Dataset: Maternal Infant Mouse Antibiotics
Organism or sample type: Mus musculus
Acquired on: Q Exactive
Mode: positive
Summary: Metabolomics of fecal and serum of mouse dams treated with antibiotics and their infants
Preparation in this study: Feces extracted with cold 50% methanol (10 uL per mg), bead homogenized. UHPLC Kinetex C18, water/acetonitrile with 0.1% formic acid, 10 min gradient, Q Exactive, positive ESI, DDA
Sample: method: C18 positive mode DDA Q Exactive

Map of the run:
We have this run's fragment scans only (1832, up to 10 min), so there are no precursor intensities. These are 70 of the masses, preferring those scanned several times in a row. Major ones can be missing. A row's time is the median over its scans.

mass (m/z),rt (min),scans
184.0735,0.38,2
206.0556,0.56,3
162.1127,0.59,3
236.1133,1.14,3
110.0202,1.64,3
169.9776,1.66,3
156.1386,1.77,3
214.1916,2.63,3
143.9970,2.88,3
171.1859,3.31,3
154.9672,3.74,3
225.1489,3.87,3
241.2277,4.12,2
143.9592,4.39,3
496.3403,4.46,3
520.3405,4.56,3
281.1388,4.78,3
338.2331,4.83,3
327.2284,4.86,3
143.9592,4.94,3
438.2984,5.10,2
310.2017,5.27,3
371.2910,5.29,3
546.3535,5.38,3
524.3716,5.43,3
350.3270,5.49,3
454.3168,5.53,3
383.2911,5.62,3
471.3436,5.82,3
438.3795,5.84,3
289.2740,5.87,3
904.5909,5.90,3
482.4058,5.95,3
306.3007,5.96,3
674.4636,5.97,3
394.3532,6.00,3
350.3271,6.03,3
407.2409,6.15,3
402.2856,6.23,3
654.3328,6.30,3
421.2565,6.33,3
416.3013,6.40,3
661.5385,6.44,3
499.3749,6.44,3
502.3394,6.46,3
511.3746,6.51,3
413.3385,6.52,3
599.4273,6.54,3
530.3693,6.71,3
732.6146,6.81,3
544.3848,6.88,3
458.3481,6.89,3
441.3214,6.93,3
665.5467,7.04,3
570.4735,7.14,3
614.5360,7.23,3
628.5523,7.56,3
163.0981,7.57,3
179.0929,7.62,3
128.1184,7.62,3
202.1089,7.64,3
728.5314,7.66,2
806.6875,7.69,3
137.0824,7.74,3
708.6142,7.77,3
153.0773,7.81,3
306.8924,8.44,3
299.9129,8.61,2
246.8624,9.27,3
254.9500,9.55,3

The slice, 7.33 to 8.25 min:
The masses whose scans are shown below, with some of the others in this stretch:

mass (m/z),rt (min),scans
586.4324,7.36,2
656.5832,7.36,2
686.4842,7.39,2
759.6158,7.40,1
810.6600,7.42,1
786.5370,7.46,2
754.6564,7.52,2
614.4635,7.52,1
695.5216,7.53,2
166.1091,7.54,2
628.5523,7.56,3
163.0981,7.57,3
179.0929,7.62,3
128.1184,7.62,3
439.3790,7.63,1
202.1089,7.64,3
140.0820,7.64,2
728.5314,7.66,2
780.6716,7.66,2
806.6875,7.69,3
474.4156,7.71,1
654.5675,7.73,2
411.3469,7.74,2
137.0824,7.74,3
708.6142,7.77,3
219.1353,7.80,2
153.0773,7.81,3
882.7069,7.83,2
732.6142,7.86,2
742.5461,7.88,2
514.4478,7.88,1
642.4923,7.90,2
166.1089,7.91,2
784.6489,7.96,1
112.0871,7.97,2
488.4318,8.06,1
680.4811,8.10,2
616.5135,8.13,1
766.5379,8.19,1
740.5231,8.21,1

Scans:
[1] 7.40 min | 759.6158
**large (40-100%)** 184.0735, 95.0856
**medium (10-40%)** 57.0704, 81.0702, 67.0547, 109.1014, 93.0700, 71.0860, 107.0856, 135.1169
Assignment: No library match. Formula: undetermined. Small ions: 135.1169 C10H15+, 109.1014 C8H13+, 107.0856 C8H11+, 95.0856 C7H11+, 93.0700 C7H9+, 81.0702 C6H9+, 71.0860 C5H11+, 67.0547 C5H7+, 57.0704 C4H9+.

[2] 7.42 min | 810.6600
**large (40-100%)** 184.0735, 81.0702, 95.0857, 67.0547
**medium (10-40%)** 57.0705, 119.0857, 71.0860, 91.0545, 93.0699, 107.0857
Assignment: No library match. Formula: undetermined. Small ions: 119.0857 C9H11+, 107.0857 C8H11+, 95.0857 C7H11+, 93.0699 C7H9+, 91.0545 C7H7+, 81.0702 C6H9+, 71.0860 C5H11+, 67.0547 C5H7+, 57.0705 C4H9+. Possible markers: 91.0545 (benzyl or tropylium).

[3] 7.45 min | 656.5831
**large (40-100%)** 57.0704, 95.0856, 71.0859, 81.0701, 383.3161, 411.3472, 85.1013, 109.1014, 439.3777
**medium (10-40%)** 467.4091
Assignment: Ion formula C39H78NO6+; adduct and structure open. Class: Glycerolipids.
Annotated peaks:
467.4091: C29H55O4+
439.3777: C27H51O4+
411.3472: C25H47O4+
383.3161: C23H43O4+
109.1014: C8H13+
95.0856: C7H11+
85.1013: C6H13+
81.0701: C6H9+
71.0859: C5H11+
57.0704: C4H9+

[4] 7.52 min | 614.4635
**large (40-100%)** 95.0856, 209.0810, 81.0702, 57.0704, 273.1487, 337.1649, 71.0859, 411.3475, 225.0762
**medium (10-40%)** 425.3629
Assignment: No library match. Formula: undetermined. Small ions: 95.0856 C7H11+, 81.0702 C6H9+, 71.0859 C5H11+, 57.0704 C4H9+.

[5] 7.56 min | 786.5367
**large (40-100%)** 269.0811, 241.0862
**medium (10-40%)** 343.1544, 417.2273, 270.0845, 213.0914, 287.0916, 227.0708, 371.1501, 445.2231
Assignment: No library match. Formula: undetermined.

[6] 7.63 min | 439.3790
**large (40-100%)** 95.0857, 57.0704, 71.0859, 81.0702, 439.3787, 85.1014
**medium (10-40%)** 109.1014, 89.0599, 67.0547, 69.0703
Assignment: Ion C27H51O4+, likely [M+H-H2O]+ of C27H52O5; structure open. Class: Glycerolipids.
Annotated peaks:
439.3787: C27H51O4+ precursor
109.1014: C8H13+
95.0857: C7H11+
85.1014: C6H13+
81.0702: C6H9+
71.0859: C5H11+
69.0703: C5H9+
67.0547: C5H7+
57.0704: C4H9+

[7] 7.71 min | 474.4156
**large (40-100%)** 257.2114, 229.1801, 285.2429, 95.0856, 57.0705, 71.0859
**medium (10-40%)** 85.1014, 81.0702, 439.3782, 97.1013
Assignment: Elutes with scan 6, and the two masses fit one molecule, C27H52O5, as [M+H-H2O]+ there and [M+NH4]+ here. DG 24:0, C27H52O5, [M+NH4]+; diacylglycerol by its class-specific fragments.
Annotated peaks:
439.3782: C27H51O4+
285.2429: C17H33O3+
257.2114: C15H29O3+
229.1801: C13H25O3+
97.1013: C7H13+
95.0856: C7H11+
85.1014: C6H13+
81.0702: C6H9+
71.0859: C5H11+
57.0705: C4H9+

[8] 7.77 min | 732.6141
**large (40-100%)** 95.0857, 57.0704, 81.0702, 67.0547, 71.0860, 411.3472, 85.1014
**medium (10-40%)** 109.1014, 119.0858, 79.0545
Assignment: Ion C45H82NO6+, likely [M+NH4]+ of C45H78O6; structure open. Class: Glycerolipids.
Annotated peaks:
411.3472: C25H47O4+
119.0858: C9H11+
109.1014: C8H13+
95.0857: C7H11+
85.1014: C6H13+
81.0702: C6H9+
79.0545: C6H7+
71.0860: C5H11+
67.0547: C5H7+
57.0704: C4H9+

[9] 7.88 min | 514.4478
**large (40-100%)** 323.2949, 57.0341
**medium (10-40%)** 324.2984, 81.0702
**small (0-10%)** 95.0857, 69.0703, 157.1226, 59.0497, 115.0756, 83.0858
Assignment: Precursor ion composition C30H60NO5+; no structure assigned.
Annotated peaks:
323.2949: C21H39O2+
157.1226: C9H17O2+
115.0756: C6H11O2+
95.0857: C7H11+
83.0858: C6H11+
81.0702: C6H9+
69.0703: C5H9+
59.0497: C3H7O+
57.0341: C3H5O+

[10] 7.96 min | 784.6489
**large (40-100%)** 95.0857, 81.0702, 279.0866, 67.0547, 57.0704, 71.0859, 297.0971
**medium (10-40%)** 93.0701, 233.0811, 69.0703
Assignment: Ion C49H86NO6+, likely [M+NH4]+ of C49H82O6; structure open. Class: Glycerolipids.
Annotated peaks:
279.0866: C14H15O6+
233.0811: C13H13O4+
95.0857: C7H11+
93.0701: C7H9+
81.0702: C6H9+
71.0859: C5H11+
69.0703: C5H9+
67.0547: C5H7+
57.0704: C4H9+

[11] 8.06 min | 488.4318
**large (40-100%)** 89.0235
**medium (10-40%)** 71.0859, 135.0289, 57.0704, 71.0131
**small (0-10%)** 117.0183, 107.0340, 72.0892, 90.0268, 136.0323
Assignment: Ion C28H58NO5+, likely [M+NH4]+ of C28H54O5; structure open.
Annotated peaks:
135.0289: C4H7O5+
117.0183: C4H5O4+
107.0340: C3H7O4+
89.0235: C3H5O3+
71.0859: C5H11+
71.0131: C3H3O2+
57.0704: C4H9+

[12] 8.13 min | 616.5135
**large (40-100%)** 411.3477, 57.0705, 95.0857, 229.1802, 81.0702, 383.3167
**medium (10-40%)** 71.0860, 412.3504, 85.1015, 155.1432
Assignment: Tentative composition C35H70NO7+.
Annotated peaks:
411.3477: C25H47O4+
383.3167: C23H43O4+
229.1802: C13H25O3+
155.1432: C10H19O+
95.0857: C7H11+
85.1015: C6H13+
81.0702: C6H9+
71.0860: C5H11+
57.0705: C4H9+

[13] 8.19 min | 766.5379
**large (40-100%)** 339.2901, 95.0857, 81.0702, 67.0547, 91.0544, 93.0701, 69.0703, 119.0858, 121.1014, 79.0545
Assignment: Ion formula C43H77NO8P+; adduct and structure open. Class: Glycerophospholipids.
Annotated peaks:
339.2901: C21H39O3+
121.1014: C9H13+
119.0858: C9H11+
95.0857: C7H11+
93.0701: C7H9+
91.0544: C7H7+
81.0702: C6H9+
79.0545: C6H7+
69.0703: C5H9+
67.0547: C5H7+

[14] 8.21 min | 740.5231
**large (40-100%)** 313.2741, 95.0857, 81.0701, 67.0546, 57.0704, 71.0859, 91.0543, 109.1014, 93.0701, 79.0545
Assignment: Ion formula C41H75NO8P+; adduct and structure open. Class: Glycerophospholipids.
Annotated peaks:
313.2741: C19H37O3+
109.1014: C8H13+
95.0857: C7H11+
93.0701: C7H9+
91.0543: C7H7+
81.0701: C6H9+
79.0545: C6H7+
71.0859: C5H11+
67.0546: C5H7+
57.0704: C4H9+

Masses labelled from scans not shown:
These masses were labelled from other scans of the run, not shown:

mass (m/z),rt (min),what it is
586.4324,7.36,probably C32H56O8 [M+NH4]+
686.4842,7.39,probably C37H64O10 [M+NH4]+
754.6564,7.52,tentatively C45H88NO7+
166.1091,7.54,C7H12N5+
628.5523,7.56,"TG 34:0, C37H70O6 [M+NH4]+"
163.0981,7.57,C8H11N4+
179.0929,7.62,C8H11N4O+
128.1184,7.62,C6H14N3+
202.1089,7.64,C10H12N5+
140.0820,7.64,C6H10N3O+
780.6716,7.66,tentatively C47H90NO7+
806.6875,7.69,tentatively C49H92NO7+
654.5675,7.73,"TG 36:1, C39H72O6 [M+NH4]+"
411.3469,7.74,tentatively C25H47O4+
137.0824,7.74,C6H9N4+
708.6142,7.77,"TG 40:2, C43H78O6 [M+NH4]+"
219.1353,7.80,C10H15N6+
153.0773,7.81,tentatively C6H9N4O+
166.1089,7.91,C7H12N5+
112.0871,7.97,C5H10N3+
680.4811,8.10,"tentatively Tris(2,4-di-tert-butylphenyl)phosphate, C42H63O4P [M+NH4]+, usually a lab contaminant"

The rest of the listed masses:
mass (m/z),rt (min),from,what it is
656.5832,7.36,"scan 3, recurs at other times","C39H78NO6+ (perhaps background, or a peak's tail)"
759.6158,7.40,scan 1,no label
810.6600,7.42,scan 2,no label
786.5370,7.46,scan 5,no label
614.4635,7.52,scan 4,no label
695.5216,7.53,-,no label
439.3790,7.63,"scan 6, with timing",probably [M+H-H2O]+ of the molecule that gives 474.4156 (DG 24:0)
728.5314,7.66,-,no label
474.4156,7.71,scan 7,"DG 24:0, C27H52O5 [M+NH4]+"
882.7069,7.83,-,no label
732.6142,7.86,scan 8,probably C45H78O6 [M+NH4]+
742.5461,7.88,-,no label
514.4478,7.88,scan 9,C30H60NO5+
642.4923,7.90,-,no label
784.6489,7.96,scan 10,probably C49H82O6 [M+NH4]+
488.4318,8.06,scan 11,probably C28H54O5 [M+NH4]+
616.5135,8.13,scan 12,tentatively C35H70NO7+
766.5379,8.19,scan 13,C43H77NO8P+
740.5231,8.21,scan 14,C41H75NO8P+

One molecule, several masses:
- At 7.71 min, 2 masses probably come from one molecule, DG 24:0 (C27H52O5): 474.4156 [M+NH4]+ and 439.3790 [M+H-H2O]+.